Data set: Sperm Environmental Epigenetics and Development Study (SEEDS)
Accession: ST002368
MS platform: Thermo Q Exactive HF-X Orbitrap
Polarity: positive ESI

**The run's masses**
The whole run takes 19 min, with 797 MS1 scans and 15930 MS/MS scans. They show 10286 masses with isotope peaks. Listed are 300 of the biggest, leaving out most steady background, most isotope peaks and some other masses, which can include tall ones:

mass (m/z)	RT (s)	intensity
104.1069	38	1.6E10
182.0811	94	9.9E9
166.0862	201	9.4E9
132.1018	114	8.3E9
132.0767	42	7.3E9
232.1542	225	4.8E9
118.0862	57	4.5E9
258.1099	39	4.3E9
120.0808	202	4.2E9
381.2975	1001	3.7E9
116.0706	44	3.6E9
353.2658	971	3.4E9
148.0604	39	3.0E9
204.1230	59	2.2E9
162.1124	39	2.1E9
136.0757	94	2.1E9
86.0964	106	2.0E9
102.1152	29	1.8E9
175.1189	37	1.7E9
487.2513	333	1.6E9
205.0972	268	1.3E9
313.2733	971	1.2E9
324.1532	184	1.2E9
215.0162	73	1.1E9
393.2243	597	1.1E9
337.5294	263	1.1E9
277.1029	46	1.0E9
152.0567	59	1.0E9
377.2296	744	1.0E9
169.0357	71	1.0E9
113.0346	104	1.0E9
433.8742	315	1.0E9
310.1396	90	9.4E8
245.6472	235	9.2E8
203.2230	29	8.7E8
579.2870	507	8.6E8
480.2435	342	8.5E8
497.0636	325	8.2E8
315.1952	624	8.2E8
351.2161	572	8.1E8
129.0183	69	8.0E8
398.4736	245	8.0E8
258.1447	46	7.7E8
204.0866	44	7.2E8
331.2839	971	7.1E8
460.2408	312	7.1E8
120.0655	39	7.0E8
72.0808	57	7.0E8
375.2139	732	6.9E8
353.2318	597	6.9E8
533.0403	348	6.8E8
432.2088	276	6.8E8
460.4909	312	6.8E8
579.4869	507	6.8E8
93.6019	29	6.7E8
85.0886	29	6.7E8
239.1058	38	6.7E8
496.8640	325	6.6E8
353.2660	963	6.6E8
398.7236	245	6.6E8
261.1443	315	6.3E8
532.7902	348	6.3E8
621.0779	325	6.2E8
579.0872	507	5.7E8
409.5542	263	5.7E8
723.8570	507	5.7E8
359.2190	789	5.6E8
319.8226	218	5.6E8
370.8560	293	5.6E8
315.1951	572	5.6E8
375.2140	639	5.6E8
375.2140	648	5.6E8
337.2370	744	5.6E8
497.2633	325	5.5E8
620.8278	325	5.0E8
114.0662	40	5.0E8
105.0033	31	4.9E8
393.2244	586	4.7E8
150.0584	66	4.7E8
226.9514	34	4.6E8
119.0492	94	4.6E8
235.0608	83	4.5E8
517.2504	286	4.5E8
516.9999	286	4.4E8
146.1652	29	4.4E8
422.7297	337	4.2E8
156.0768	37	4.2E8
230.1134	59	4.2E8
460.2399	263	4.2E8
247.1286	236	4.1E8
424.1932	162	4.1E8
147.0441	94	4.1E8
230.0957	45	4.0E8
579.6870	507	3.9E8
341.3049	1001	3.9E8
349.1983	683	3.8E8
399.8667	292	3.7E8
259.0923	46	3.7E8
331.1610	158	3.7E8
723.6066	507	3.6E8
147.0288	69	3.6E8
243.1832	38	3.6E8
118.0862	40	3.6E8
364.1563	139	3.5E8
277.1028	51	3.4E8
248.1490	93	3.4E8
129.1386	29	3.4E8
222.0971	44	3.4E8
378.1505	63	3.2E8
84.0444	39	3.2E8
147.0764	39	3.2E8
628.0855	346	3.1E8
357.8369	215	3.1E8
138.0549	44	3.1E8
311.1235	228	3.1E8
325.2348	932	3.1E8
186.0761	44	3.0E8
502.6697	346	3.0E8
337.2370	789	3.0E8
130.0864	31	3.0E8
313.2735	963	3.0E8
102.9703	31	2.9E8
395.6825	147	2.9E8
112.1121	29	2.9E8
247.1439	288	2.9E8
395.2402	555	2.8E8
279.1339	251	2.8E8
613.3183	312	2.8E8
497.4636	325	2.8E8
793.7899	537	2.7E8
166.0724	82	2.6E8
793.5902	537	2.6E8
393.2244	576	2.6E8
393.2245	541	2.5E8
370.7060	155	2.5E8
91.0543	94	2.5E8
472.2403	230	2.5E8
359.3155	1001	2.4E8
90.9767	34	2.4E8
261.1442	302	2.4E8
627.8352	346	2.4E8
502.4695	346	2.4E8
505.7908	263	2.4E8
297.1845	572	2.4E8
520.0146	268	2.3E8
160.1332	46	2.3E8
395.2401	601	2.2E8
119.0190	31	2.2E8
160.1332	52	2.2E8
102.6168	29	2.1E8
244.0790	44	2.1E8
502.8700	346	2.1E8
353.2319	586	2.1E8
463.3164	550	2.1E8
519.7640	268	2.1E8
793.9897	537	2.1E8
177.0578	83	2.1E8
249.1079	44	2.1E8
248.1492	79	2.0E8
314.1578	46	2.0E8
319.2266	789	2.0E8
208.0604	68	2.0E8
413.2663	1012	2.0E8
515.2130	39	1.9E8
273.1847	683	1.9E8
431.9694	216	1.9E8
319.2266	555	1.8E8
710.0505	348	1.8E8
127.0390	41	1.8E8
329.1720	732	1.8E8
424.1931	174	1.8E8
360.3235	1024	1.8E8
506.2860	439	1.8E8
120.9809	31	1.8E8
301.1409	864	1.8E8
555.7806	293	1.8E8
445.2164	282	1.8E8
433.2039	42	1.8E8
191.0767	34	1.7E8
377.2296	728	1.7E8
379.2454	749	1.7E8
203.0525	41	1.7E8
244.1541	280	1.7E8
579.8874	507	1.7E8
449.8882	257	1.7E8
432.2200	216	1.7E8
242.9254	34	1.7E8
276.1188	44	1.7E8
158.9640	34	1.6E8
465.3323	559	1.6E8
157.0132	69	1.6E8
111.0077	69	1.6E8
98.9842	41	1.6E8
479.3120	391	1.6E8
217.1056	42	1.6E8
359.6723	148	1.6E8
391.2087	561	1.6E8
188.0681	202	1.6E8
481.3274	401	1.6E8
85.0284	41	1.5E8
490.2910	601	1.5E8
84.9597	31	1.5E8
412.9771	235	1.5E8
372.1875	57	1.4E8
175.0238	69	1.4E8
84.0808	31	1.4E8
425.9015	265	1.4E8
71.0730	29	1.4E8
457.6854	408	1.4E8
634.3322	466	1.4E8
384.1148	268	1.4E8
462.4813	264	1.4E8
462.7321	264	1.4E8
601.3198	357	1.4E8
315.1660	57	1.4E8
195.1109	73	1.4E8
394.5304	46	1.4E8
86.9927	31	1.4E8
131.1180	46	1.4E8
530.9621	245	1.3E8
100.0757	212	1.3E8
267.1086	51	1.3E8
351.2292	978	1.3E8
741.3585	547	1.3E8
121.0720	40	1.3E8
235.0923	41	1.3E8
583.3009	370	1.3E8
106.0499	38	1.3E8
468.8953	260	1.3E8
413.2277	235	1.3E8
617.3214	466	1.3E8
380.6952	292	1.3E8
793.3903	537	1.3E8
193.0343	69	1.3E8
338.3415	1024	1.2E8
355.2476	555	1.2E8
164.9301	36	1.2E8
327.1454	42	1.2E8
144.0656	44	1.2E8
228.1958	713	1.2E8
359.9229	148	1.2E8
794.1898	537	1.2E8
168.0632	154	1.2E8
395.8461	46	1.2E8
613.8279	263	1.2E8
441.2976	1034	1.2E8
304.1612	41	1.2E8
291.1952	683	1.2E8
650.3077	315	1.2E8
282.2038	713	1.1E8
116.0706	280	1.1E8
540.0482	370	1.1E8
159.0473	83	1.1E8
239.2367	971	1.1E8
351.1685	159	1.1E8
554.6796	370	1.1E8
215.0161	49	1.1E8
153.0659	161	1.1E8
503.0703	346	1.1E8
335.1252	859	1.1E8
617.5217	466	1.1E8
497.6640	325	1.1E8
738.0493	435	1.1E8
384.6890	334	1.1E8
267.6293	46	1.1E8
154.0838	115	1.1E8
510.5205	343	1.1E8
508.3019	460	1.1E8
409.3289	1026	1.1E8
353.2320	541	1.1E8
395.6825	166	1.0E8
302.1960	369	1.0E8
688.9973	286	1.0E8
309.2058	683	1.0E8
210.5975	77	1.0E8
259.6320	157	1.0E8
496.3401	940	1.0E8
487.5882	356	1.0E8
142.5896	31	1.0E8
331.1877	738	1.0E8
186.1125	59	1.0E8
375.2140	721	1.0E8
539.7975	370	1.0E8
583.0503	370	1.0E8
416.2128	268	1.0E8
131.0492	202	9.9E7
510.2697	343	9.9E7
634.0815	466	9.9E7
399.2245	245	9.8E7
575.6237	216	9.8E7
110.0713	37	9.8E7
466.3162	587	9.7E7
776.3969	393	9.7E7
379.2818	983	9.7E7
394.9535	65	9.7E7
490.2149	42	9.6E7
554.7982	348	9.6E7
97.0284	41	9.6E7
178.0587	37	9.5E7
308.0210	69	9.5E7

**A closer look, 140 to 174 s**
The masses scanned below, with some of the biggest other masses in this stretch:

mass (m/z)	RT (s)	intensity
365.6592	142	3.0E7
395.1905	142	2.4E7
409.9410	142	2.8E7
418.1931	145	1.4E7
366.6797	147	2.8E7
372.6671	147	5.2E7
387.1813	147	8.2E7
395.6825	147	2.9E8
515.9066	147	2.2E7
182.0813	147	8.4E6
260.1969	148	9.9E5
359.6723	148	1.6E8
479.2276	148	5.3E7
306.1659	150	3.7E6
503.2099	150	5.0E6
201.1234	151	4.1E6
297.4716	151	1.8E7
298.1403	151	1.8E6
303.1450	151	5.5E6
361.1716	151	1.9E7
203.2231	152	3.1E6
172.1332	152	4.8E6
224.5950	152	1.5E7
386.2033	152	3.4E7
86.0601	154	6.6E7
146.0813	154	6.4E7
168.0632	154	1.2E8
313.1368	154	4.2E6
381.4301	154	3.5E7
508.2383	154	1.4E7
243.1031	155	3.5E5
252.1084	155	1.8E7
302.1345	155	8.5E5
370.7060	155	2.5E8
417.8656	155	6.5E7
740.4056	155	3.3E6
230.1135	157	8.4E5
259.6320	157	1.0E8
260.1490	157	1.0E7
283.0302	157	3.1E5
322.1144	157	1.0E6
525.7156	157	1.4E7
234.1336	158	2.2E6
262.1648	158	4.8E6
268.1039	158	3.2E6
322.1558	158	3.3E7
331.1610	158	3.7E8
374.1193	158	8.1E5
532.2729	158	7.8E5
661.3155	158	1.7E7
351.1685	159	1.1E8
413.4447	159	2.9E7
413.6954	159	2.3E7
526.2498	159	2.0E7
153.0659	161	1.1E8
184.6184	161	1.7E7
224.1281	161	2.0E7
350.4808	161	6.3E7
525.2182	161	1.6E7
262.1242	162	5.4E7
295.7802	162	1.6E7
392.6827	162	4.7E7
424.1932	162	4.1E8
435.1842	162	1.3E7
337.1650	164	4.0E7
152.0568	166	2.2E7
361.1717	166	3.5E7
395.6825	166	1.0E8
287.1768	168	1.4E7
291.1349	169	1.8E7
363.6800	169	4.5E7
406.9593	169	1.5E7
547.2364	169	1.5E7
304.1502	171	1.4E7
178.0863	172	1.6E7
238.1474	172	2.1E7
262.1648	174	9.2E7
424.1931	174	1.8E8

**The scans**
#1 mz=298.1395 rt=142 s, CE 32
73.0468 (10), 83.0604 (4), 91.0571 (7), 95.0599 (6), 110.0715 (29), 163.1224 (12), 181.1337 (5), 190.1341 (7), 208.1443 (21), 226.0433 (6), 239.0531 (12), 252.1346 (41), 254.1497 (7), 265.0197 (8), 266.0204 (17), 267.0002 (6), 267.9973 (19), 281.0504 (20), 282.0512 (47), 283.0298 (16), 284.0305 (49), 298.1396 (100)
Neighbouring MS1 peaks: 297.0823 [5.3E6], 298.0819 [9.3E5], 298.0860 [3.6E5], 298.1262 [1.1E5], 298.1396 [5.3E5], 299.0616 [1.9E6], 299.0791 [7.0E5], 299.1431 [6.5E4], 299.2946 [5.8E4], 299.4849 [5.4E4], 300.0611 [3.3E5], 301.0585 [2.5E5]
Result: Best ion formula, uncertain: C13H20N3O5+. This ion alone may not settle the call. The spectrum may be mixed.

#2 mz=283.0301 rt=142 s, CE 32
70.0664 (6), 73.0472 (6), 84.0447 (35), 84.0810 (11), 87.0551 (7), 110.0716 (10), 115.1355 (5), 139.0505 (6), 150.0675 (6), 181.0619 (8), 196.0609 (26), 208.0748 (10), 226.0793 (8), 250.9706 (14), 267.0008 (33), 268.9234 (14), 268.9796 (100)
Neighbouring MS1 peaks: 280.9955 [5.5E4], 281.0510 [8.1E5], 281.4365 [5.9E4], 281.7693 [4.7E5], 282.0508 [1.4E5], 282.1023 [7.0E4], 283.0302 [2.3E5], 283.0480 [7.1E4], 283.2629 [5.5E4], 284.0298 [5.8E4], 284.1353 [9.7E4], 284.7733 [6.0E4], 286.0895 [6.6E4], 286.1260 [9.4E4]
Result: Reads as inorganic or metal-containing ion. This scan alone may not settle the call.

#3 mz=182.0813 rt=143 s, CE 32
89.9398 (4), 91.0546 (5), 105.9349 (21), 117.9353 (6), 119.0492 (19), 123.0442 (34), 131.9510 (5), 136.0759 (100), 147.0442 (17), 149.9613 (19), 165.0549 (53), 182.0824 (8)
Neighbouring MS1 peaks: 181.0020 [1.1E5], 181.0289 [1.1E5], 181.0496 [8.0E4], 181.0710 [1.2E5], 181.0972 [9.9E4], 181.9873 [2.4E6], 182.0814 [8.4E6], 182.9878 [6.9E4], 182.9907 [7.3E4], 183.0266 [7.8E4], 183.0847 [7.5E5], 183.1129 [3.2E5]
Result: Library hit: Tyrosine; C9H11NO3; [M+H]+; NC(Cc1ccc(O)cc1)C(=O)O. Belongs to Organic acids and derivatives / Carboxylic acids and derivatives.
Fragment ions: 182.0824: precursor; 165.0549: C9H9O3+ (NH3 lost); 147.0442: C9H7O2+ (H2O + NH3 lost); 136.0759: C8H10NO+ (CH2O2 lost); 123.0442: C7H7O2+ (C2H5NO lost); 119.0492: C8H7O+ (CH5NO2 lost); 91.0546: C7H7+ (C2H5NO3 lost)

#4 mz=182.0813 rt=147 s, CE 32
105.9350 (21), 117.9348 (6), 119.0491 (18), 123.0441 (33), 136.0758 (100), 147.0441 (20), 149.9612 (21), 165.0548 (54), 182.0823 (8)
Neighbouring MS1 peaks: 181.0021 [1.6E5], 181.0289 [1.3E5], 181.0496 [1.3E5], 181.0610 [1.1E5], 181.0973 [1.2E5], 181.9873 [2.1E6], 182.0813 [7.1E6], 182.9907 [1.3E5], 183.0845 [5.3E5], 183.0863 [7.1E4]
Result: Neutral formula C9H11NO3 ([M+H]+); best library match Tyrosine, SMILES NC(Cc1ccc(O)cc1)C(=O)O.
Fragment ions: 182.0823: precursor; 165.0548: C9H9O3+ (NH3 lost); 147.0441: C9H7O2+ (H2O + NH3 lost); 136.0758: C8H10NO+ (CH2O2 lost); 123.0441: C7H7O2+ (C2H5NO lost); 119.0491: C8H7O+ (CH5NO2 lost)

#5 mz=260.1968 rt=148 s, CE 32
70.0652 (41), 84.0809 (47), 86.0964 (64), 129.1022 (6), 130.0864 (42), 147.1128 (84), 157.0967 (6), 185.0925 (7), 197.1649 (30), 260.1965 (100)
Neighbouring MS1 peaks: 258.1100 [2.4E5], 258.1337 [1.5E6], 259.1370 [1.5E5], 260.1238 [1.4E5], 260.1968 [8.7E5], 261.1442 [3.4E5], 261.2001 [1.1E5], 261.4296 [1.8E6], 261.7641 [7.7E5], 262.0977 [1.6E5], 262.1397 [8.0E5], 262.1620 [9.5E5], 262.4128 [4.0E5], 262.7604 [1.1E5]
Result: Ion C12H26N3O3+, likely [M+H]+ of C12H25N3O3; structure open. Likely class: Carboxylic acids and derivatives.
Fragment ions: 260.1965: precursor; 197.1649: C11H21N2O+ (CH5NO2 lost); 157.0967: C7H13N2O2+; 147.1128: C6H15N2O2+; 130.0864: C6H12NO2+; 129.1022: C6H13N2O+; 86.0964: C5H12N+; 84.0809: C5H10N+; 70.0652: C4H8N+

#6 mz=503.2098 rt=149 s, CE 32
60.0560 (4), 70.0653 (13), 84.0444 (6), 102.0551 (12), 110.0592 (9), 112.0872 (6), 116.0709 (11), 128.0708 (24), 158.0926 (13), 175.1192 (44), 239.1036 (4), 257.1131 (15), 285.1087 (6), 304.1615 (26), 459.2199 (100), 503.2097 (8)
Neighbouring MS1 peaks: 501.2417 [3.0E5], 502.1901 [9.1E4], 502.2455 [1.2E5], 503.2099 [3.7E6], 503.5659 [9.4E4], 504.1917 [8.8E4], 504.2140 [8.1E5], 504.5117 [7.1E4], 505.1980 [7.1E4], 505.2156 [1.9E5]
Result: Best ion formula, uncertain: C19H31N6O10+.
Fragment ions: 503.2097: precursor; 459.2199: C18H31N6O8+ (CO2 lost); 304.1615: C11H22N5O5+; 285.1087: C12H17N2O6+; 257.1131: C11H17N2O5+; 175.1192: C6H15N4O2+; 158.0926: C6H12N3O2+; 128.0708: C6H10NO2+; 116.0709: C5H10NO2+; 112.0872: C5H10N3+; 110.0592: C6H8NO+; 102.0551: C4H8NO2+; 84.0444: C4H6NO+; 70.0653: C4H8N+

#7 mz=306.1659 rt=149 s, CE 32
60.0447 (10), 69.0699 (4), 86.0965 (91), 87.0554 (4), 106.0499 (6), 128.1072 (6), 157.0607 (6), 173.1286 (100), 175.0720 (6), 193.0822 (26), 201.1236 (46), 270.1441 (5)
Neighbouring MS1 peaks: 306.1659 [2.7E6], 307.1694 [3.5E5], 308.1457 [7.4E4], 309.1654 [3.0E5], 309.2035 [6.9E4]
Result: Ion C12H24N3O6+, likely [M+H]+ of C12H23N3O6; structure open. Likely class: Polypeptides.
Ranked candidates for C12H23N3O6 [M+H]+: 16% Ser-Leu-Ser, CC(C)CC(NC(=O)C(N)CO)C(=O)NC(CO)C(=O)O; 4% Ser-Ile-Ser, CCC(C)C(NC(=O)C(N)CO)C(=O)NC(CO)C(=O)O; 80% not listed
Fragment ions: 270.1441: C12H20N3O4+ (2 H2O lost); 201.1236: C9H17N2O3+; 193.0822: C6H13N2O5+; 175.0720: C6H11N2O4+; 173.1286: C8H17N2O2+; 157.0607: C6H9N2O3+; 128.1072: C7H14NO+; 106.0499: C3H8NO3+; 87.0554: C3H7N2O+; 86.0965: C5H12N+; 69.0699: C5H9+; 60.0447: C2H6NO+

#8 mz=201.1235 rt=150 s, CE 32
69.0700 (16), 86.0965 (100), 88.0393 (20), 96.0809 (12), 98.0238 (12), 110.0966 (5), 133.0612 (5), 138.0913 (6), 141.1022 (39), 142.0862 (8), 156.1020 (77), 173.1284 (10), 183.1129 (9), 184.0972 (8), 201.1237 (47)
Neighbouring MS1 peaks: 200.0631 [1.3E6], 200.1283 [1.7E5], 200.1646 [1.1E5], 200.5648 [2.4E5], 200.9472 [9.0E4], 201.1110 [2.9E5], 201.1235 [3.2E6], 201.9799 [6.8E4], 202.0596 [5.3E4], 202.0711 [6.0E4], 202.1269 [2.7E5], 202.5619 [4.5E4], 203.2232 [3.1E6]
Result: Best ion formula, uncertain: C9H17N2O3+.
Fragment ions: 201.1237: precursor; 184.0972: C9H14NO3+ (NH3 lost); 183.1129: C9H15N2O2+ (H2O lost); 173.1284: C8H17N2O2+ (CO lost); 156.1020: C8H14NO2+ (CH3NO lost); 142.0862: C7H12NO2+ (C2H5NO lost); 141.1022: C7H13N2O+ (C2H4O2 lost); 138.0913: C8H12NO+ (CH5NO2 lost); 133.0612: C4H9N2O3+ (C5H8 lost); 110.0966: C7H12N+ (C2H5NO3 lost); 98.0238: C4H4NO2+; 96.0809: C6H10N+; 88.0393: C3H6NO2+; 86.0965: C5H12N+; 69.0700: C5H9+

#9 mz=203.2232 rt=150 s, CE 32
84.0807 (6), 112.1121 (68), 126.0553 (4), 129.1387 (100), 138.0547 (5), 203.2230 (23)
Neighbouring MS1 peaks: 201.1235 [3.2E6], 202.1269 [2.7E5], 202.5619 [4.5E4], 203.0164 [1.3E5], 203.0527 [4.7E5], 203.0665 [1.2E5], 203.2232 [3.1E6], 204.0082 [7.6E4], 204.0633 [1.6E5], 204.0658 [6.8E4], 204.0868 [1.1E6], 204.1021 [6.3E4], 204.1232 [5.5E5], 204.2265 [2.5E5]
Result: Neutral formula C10H26N4 ([M+H]+); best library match Spermine, SMILES NCCCNCCCCNCCCN. Belongs to Organonitrogen compounds.
Fragment ions: 203.2230: precursor; 129.1387: C7H17N2+ from *CCCCNCCCN; 84.0807: C5H10N+

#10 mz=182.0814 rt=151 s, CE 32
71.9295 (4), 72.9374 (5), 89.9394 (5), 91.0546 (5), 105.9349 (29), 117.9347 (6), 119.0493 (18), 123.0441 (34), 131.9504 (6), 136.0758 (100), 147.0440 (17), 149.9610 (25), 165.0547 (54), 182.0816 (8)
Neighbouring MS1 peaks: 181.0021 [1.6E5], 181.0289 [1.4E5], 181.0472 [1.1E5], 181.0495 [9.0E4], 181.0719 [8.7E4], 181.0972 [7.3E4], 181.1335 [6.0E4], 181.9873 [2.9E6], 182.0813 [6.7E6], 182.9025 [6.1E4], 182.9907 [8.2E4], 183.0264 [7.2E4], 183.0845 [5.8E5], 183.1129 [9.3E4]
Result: [M+H]+ of C9H11NO3: Tyrosine, NC(Cc1ccc(O)cc1)C(=O)O. Likely class: Carboxylic acids and derivatives.
Ranked candidates for C9H11NO3 [M+H]+: 100% Tyrosine, NC(Cc1ccc(O)cc1)C(=O)O; 0% not listed
Fragment ions: 182.0816: precursor; 165.0547: C9H9O3+ (NH3 lost); 147.0440: C9H7O2+ (H2O + NH3 lost); 136.0758: C8H10NO+ tyrosine immonium; 123.0441: C7H7O2+ (C2H5NO lost); 119.0493: C8H7O+ (CH5NO2 lost); 91.0546: C7H7+ benzyl/tropylium

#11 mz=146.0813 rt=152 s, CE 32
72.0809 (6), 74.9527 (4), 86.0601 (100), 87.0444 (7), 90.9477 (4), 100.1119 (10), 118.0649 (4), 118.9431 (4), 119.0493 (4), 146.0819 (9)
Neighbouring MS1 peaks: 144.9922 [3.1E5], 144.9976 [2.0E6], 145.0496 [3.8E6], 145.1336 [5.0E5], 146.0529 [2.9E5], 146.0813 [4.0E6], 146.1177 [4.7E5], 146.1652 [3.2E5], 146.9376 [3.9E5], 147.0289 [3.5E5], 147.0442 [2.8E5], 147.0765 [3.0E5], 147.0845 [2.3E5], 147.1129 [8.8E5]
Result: [M+H]+ of C6H11NO3, probably 4-acetamidobutanoate, CC(=O)NCCCC(=O)O.
Ranked candidates for C6H11NO3 [M+H]+: 72% 4-acetamidobutanoate, CC(=O)NCCCC(=O)O; 28% not listed
Fragment ions: 146.0819: precursor; 87.0444: C4H7O2+ from *CCCC(=O)O; 86.0601: C4H8NO+ from *CCNC(C)=O; 72.0809: C4H10N+ (C2H2O3 lost)

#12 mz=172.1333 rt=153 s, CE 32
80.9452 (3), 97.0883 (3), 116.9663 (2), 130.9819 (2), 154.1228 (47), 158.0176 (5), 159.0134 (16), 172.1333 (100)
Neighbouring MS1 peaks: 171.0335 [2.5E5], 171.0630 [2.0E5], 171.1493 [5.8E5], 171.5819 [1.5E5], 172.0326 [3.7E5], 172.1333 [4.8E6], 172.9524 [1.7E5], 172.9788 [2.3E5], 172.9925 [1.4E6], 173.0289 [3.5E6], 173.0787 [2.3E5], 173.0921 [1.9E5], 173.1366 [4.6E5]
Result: Likely gabapentin, NCC1(CC(=O)O)CCCCC1 or a close isomer (C9H17NO2, [M+H]+).
Ranked candidates for C9H17NO2 [M+H]+: 22% gabapentin, NCC1(CC(=O)O)CCCCC1; 78% not listed
Fragment ions: 172.1333: precursor; 154.1228: C9H16NO+ (H2O lost)

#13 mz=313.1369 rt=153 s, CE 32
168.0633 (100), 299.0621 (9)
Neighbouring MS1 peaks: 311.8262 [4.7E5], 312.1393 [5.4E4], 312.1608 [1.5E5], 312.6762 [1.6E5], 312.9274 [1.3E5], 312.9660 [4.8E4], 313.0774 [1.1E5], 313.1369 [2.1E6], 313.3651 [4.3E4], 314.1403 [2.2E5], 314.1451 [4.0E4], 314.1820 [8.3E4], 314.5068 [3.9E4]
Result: Elutes with scan 11, and together they fit one molecule, C6H11NO3, as [M+H]+ there and [2M+Na]+ here. So this ion is probably C12H22N2NaO6+.
Fragment ions: 168.0633: C6H11NNaO3+

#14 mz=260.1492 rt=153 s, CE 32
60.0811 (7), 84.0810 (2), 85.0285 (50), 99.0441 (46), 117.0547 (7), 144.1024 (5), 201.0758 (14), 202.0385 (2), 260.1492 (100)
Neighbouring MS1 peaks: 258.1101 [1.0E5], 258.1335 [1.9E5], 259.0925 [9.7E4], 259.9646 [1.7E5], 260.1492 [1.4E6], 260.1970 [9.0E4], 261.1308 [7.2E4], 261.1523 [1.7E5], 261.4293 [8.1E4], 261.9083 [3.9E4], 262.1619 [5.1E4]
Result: Fragments are those of a acylcarnitine. Mass fits CAR 5:1;O, C12H21NO5, as [M+H]+. The places of the oxygens and of any double bond are not determined.
Fragment ions: 260.1492: precursor; 201.0758: C9H13O5+ (C3H9N lost); 144.1024: C7H14NO2+; 117.0547: C5H9O3+; 99.0441: C5H7O2+; 85.0285: C4H5O2+; 84.0810: C5H10N+; 60.0811: C3H10N+

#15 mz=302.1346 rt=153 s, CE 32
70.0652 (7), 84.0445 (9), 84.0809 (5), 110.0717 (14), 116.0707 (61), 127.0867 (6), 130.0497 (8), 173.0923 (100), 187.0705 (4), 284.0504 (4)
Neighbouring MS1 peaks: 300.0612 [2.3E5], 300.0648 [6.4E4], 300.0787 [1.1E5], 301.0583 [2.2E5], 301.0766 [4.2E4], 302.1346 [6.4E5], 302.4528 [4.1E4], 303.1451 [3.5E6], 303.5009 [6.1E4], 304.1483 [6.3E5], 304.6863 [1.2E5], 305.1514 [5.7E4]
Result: Ion C12H20N3O6+, likely [M+H]+ of C12H19N3O6; structure open. Likely class: Carboxylic acids and derivatives.
Ranked candidates for C12H19N3O6 [M+H]+: 22% NC(CCC(=O)NCC(=O)N1CCCC1C(=O)O)C(=O)O (in silico); 78% not listed
Fragment ions: 187.0705: C7H11N2O4+; 173.0923: C7H13N2O3+; 130.0497: C5H8NO3+; 127.0867: C6H11N2O+; 116.0707: C5H10NO2+; 110.0717: C5H8N3+; 84.0809: C5H10N+; 84.0445: C4H6NO+; 70.0652: C4H8N+

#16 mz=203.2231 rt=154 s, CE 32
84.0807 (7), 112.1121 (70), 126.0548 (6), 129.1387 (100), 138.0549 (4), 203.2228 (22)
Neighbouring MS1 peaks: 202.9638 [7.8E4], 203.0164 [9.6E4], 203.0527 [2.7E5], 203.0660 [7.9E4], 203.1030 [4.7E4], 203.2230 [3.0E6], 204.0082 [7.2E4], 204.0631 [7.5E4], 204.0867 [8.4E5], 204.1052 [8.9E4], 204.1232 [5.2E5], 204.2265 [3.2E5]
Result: C10H26N4, seen as [M+H]+. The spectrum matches Spermine, NCCCNCCCCNCCCN (MSI level 2).
Fragment ions: 203.2228: precursor; 129.1387: C7H17N2+ from *CCCCNCCCN; 84.0807: C5H10N+

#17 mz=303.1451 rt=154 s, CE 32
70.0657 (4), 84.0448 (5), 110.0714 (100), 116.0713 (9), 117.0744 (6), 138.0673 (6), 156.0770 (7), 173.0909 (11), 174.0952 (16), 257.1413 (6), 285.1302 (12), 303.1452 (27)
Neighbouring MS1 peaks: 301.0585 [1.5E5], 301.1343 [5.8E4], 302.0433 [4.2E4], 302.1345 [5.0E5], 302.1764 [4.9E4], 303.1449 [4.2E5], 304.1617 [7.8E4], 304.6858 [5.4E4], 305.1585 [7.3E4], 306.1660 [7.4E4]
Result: Ion C15H19N4O3+, likely [M+H]+ of C15H18N4O3; structure open. Likely class: Carboxylic acids and derivatives.
Ranked candidates for C15H18N4O3 [M+H]+: 21% Histidinyl-Phenylalanine, NC(Cc1cnc[nH]1)C(=O)NC(Cc1ccccc1)C(=O)O; 79% not listed
Fragment ions: 303.1452: precursor; 156.0770: C6H10N3O2+; 116.0713: C5H10NO2+; 110.0714: C5H8N3+; 84.0448: C4H6NO+; 70.0657: C4H8N+

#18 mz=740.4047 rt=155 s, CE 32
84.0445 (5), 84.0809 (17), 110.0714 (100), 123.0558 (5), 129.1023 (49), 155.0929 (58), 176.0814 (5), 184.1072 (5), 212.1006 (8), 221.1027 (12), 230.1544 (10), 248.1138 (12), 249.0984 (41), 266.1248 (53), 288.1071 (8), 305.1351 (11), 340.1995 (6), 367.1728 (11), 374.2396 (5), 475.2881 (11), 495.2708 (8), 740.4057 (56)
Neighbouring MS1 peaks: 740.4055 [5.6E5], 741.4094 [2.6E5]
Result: Ion C31H54N11O10+, likely [M+H]+ of C31H53N11O10; structure open. Likely class: Polypeptides.
Fragment ions: 740.4057: precursor; 374.2396: C16H32N5O5+; 288.1071: C12H18NO7+; 266.1248: C11H16N5O3+; 249.0984: C11H13N4O3+; 230.1544: C15H20NO+; 176.0814: C9H10N3O+; 155.0929: C6H11N4O+; 129.1023: C6H13N2O+; 123.0558: C6H7N2O+; 110.0714: C5H8N3+; 84.0809: C5H10N+; 84.0445: C4H6NO+

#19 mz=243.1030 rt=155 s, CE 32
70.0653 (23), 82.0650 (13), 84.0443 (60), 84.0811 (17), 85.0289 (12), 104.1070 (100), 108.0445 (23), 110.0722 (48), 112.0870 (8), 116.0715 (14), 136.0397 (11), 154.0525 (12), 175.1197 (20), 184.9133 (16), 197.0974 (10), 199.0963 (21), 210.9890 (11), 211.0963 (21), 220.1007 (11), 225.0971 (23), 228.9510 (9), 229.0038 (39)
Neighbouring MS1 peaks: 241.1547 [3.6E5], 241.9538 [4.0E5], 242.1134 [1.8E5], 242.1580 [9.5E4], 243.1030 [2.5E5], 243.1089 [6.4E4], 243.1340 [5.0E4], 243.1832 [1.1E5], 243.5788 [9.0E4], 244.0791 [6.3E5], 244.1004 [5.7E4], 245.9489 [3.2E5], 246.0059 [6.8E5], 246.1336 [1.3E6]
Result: By mass alone: 112.0870 C5H10N3+, 85.0289 C4H5O2+, 84.0811 C5H10N+. Possible markers: 84.0811 (lysine or pipecolate immonium). The spectrum may be mixed.

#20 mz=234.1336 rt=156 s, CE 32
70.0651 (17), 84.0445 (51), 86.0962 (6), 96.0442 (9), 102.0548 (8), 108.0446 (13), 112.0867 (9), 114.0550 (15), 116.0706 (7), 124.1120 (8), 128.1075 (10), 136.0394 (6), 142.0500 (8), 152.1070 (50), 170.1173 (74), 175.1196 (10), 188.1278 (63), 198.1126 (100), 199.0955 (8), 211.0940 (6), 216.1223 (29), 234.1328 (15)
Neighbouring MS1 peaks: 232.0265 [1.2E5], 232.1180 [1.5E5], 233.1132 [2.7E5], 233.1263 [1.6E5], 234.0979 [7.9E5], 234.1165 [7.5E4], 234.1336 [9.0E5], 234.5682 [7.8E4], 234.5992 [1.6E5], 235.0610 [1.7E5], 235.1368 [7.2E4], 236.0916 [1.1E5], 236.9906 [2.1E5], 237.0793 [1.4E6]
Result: Ion C10H20NO5+, likely [M+H]+ of C10H19NO5; structure open. Likely class: Carboxylic acids and derivatives.
Ranked candidates for C10H19NO5 [M+H]+: 10% O=C(O)CCC(NCCCCCO)C(=O)O (in silico); 6% CC(C)CC(NC(C(=O)O)C(C)O)C(=O)O; 84% not listed
Fragment ions: 234.1328: precursor; 216.1223: C10H18NO4+ (H2O lost); 198.1126: C10H16NO3+ (2 H2O lost); 188.1278: C9H18NO3+ (CH2O2 lost); 170.1173: C9H16NO2+ (CH2O2 + H2O lost); 152.1070: C9H14NO+; 136.0394: C7H6NO2+; 128.1075: C7H14NO+; 124.1120: C8H14N+; 116.0706: C5H10NO2+; 114.0550: C5H8NO2+; 108.0446: C6H6NO+; 102.0548: C4H8NO2+; 96.0442: C5H6NO+; 86.0962: C5H12N+; 84.0445: C4H6NO+; 70.0651: C4H8N+

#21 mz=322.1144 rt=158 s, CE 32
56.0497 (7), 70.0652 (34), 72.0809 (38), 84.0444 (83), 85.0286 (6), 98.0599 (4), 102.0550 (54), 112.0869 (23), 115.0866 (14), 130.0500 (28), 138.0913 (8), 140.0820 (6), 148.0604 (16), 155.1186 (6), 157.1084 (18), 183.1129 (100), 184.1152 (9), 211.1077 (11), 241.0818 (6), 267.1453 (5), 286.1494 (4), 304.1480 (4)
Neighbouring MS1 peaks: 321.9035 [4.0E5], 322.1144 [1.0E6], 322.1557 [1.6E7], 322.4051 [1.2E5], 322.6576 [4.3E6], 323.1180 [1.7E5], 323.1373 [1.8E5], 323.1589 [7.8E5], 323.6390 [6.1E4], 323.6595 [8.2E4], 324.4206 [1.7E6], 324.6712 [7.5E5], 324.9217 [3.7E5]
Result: Ranked ion formulas (unconfirmed): C13H16N5O5+, score 0.89. Top candidate: [M+H]+ of C13H15N5O5. Under C13H16N5O5+: assigned product ions: 241.0818 C10H13N2O5+, 211.1077 C10H15N2O3+, 148.0604 C5H10NO4+, 140.0820 C6H10N3O+, 138.0913 C8H12NO+, 130.0500 C5H8NO3+, 115.0866 C5H11N2O+, 112.0869 C5H10N3+, 102.0550 C4H8NO2+, 98.0599 C5H8NO+, 85.0286 C4H5O2+, 84.0444 C4H6NO+, 72.0809 C4H10N+, 70.0652 C4H8N+, 56.0497 C3H6N+. The spectrum may be mixed.

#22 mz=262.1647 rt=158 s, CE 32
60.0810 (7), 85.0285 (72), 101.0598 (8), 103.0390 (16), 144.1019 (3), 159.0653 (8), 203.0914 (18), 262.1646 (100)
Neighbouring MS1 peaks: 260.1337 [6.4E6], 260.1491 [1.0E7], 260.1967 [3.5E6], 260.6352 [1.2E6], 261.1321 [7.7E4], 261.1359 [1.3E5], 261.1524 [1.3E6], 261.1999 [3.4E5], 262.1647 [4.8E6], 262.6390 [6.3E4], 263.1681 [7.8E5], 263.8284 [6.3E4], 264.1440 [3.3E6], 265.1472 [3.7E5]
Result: Level 3: CAR 5:0;O | C12H23NO5 | [M+H]+.
Fragment ions: 262.1646: precursor; 203.0914: C9H15O5+ (C3H9N lost); 159.0653: C7H11O4+; 144.1019: C7H14NO2+; 103.0390: C4H7O3+; 101.0598: C5H9O2+; 85.0285: C4H5O2+; 60.0810: C3H10N+

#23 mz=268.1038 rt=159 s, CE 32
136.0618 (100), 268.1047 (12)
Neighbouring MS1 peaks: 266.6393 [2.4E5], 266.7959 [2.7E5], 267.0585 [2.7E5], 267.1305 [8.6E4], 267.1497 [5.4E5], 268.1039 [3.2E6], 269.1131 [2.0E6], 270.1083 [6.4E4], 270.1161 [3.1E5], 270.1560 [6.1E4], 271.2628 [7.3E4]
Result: Ion formula C10H14N5O4+; adduct and structure open.
Ranked candidates for C10H13N5O4 [M+H]+: 14% 2-(hydroxymethyl)-5-(2-imino-1H-purin-9-yl)oxolane-3,4-diol, N=c1nc2c(c[nH]1)ncn2C1OC(CO)C(O)C1O; 7% Adenosine, Nc1ncnc2c1ncn2C1OC(CO)C(O)C1O; 6% 2-(6-aminopurin-9-yl)-5-methoxyoxolane-3,4-diol, COC1OC(n2cnc3c(N)ncnc32)C(O)C1O; 73% not listed
Fragment ions: 268.1047: precursor; 136.0618: C5H6N5+

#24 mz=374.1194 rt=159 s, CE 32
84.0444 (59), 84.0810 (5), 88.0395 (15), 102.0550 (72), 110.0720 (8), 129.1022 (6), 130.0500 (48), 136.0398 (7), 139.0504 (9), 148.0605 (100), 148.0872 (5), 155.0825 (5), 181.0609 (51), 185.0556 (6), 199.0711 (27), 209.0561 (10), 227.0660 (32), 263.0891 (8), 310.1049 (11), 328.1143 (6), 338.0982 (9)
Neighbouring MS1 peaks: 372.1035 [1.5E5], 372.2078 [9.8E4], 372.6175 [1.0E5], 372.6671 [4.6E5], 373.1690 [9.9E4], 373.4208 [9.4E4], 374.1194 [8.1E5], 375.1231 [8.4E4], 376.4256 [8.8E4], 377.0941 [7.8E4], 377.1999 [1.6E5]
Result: Ion C14H20N3O9+, likely [M+H]+ of C14H19N3O9; structure open.
Ranked candidates: 13% O=C(O)CCC(NC(=O)C(CC(=O)O)NC(=O)C1CCC(=O)N1)C(=O)O as [M+H]+ (in silico); 7% Glu-Asp-Glu, NC(CCC(=O)O)C(=O)NC(CC(=O)O)C(=O)NC(CCC(=O)O)C(=O)O as [M+H-H2O]+; 80% not listed
Fragment ions: 338.0982: C14H16N3O7+ (2 H2O lost); 328.1143: C13H18N3O7+ (CH2O2 lost); 227.0660: C9H11N2O5+; 209.0561: C9H9N2O4+; 199.0711: C8H11N2O4+; 185.0556: C7H9N2O4+; 181.0609: C8H9N2O3+; 155.0825: C7H11N2O2+; 148.0872: C8H10N3+; 148.0605: C5H10NO4+; 139.0504: C6H7N2O2+; 136.0398: C7H6NO2+; 130.0500: C5H8NO3+; 129.1022: C6H13N2O+; 110.0720: C5H8N3+; 102.0550: C4H8NO2+; 88.0395: C3H6NO2+; 84.0810: C5H10N+; 84.0444: C4H6NO+

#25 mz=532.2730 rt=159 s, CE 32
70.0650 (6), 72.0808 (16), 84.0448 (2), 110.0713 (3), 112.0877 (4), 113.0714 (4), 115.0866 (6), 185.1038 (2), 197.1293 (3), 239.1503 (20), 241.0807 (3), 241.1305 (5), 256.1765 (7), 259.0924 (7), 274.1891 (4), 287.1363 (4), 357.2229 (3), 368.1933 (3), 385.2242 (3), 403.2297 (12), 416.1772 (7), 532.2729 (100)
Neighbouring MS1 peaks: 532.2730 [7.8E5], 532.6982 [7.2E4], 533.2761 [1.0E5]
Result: Ion C21H38N7O9+, likely [M+H]+ of C21H37N7O9; structure open. Likely class: Polypeptides.
Ranked candidates for C21H37N7O9 [M+H]+: 13% CC(C)C(N)C(=O)NC(CCCNC(=N)N)C(=O)NC(CCC(=O)O)C(=O)NC(CCC(=O)O)C(=O)O (in silico); 87% not listed
Fragment ions: 532.2729: precursor; 416.1772: C16H26N5O8+; 403.2297: C16H31N6O6+; 368.1933: C16H26N5O5+; 357.2229: C14H33N2O8+; 259.0924: C10H15N2O6+; 256.1765: C11H22N5O2+; 241.1305: C10H17N4O3+; 241.0807: C8H11N5O4+•; 239.1503: C11H19N4O2+; 197.1293: C10H17N2O2+; 185.1038: C7H13N4O2+; 115.0866: C5H11N2O+; 113.0714: C5H9N2O+; 112.0877: C5H10N3+; 110.0713: C5H8N3+; 84.0448: C4H6NO+; 72.0808: C4H10N+; 70.0650: C4H8N+

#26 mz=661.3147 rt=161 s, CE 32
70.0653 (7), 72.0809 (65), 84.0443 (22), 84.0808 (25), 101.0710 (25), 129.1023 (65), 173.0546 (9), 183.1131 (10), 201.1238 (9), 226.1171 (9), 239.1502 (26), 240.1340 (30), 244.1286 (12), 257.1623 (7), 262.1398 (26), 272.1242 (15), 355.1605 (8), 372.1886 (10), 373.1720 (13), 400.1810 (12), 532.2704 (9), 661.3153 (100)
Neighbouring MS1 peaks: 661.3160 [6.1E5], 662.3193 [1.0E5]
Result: Ion C26H45N8O12+, likely [M+H]+ of C26H44N8O12; structure open. Likely class: Carboxylic acids and derivatives.
Ranked candidates for C26H44N8O12 [M+H]+: 11% CC(C)C(NC(=O)CNC(=O)C(N)CC(=O)O)C(=O)NC(CCC(N)=O)C(=O)NC(CCCCN)C(=O)NC(CC(=O)O)C(=O)O (in silico); 89% not listed
Fragment ions: 661.3153: precursor; 400.1810: C15H30NO11+; 372.1886: C15H26N5O6+; 272.1242: C11H18N3O5+; 262.1398: C10H20N3O5+; 244.1286: C10H18N3O4+; 240.1340: C11H18N3O3+; 239.1502: C11H19N4O2+; 226.1171: C8H14N6O2+•; 201.1238: C9H17N2O3+; 183.1131: C9H15N2O2+; 129.1023: C6H13N2O+; 101.0710: C4H9N2O+; 84.0808: C5H10N+; 84.0443: C4H6NO+; 72.0809: C4H10N+; 70.0653: C4H8N+

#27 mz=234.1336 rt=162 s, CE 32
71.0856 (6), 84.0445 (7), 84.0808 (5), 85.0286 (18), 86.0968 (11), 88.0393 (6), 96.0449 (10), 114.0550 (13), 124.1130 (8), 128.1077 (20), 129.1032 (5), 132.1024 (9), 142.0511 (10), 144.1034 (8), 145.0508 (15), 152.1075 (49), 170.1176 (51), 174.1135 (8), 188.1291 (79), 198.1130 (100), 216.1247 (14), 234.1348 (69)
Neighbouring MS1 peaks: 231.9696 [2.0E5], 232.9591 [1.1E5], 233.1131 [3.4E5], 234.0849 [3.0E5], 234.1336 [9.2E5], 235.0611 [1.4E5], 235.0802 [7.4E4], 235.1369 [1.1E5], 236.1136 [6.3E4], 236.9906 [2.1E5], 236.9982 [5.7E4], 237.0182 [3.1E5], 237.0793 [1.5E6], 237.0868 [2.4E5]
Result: Ion C10H20NO5+, likely [M+H]+ of C10H19NO5; structure open. Likely class: Carboxylic acids and derivatives.
Ranked candidates for C10H19NO5 [M+H]+: 16% CC(C)CC(NCC(O)CC(=O)O)C(=O)O (in silico); 11% CC(C)CC(NCCC(O)C(=O)O)C(=O)O; 73% not listed
Fragment ions: 234.1348: precursor; 198.1130: C10H16NO3+ (2 H2O lost); 188.1291: C9H18NO3+ (CH2O2 lost); 174.1135: C8H16NO3+ (C2H4O2 lost); 170.1176: C9H16NO2+ (CH2O2 + H2O lost); 152.1075: C9H14NO+; 132.1024: C6H14NO2+; 128.1077: C7H14NO+; 124.1130: C8H14N+; 114.0550: C5H8NO2+; 96.0449: C5H6NO+; 88.0393: C3H6NO2+; 86.0968: C5H12N+; 85.0286: C4H5O2+; 84.0808: C5H10N+; 84.0445: C4H6NO+; 71.0856: C5H11+

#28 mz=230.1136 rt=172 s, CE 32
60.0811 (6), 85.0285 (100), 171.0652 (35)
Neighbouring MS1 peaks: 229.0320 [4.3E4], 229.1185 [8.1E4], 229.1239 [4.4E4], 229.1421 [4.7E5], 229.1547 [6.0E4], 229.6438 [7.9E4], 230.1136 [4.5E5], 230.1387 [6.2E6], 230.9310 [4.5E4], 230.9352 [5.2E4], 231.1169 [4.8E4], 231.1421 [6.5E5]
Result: Best ion formula, uncertain: C9H16N3O4+. The spectrum may be mixed.
Fragment ions: 171.0652: C8H11O4+ (CH5N3 lost); 85.0285: C4H5O2+; 60.0811: C3H10N+

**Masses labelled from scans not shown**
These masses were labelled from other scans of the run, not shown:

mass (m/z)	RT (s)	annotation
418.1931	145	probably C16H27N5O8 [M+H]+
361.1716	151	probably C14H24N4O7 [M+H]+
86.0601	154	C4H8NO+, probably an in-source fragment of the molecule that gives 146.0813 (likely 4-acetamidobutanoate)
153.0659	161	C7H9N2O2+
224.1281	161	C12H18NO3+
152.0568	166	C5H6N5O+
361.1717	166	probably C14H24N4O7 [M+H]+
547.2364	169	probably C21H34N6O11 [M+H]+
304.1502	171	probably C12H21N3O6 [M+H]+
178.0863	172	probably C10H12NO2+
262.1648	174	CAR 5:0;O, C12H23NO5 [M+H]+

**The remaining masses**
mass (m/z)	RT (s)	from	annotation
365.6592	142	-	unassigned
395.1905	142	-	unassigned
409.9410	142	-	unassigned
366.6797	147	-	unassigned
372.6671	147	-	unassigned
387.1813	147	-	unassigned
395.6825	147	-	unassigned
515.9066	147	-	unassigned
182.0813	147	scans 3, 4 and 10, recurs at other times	putatively Tyrosine, C9H11NO3 [M+H]+ (perhaps background, or a peak's tail)
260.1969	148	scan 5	probably C12H25N3O3 [M+H]+
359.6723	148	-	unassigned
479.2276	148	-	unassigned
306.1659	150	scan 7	probably C12H23N3O6 [M+H]+
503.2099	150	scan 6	tentatively C19H31N6O10+
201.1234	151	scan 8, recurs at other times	tentatively C9H17N2O3+ (perhaps background, or a peak's tail)
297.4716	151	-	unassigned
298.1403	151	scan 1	tentatively C13H20N3O5+ (the spectrum may be mixed)
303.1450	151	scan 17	probably C15H18N4O3 [M+H]+
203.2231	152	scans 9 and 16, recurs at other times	putatively Spermine, C10H26N4 [M+H]+ (perhaps background, or a peak's tail)
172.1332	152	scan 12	likely gabapentin or an isomer, C9H17NO2 [M+H]+
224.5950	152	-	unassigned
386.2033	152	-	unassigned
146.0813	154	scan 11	likely 4-acetamidobutanoate, C6H11NO3 [M+H]+
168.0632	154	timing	probably [M+Na]+ of the molecule that gives 146.0813 (likely 4-acetamidobutanoate)
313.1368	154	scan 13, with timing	probably [2M+Na]+ of the molecule that gives 146.0813 (likely 4-acetamidobutanoate)
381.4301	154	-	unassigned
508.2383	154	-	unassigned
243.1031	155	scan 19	unassigned
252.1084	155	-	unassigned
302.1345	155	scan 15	probably C12H19N3O6 [M+H]+
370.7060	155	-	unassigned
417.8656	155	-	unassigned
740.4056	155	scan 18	probably C31H53N11O10 [M+H]+
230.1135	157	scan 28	tentatively C9H16N3O4+ (the spectrum may be mixed)
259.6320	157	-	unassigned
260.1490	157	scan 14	CAR 5:1;O, C12H21NO5 [M+H]+
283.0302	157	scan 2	probably an inorganic or metal-containing ion
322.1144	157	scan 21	unassigned
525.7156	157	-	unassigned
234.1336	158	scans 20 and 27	probably C10H19NO5 [M+H]+
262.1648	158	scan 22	CAR 5:0;O, C12H23NO5 [M+H]+
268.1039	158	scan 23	C10H14N5O4+
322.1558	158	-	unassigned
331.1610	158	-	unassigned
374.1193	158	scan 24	probably C14H19N3O9 [M+H]+
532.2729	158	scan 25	probably C21H37N7O9 [M+H]+
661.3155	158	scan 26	probably C26H44N8O12 [M+H]+
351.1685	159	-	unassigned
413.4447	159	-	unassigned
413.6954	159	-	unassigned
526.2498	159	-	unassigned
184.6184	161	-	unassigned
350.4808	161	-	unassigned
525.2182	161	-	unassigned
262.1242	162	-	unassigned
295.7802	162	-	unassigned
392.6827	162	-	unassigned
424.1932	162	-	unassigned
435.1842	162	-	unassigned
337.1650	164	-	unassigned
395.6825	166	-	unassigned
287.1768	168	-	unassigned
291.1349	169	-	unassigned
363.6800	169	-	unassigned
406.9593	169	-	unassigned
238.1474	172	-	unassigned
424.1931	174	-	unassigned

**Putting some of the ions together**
- At 154 s, 4 masses probably come from one molecule, likely 4-acetamidobutanoate (C6H11NO3): 146.0813 [M+H]+, 168.0632 [M+Na]+, 313.1368 [2M+Na]+ and 86.0601 fragment.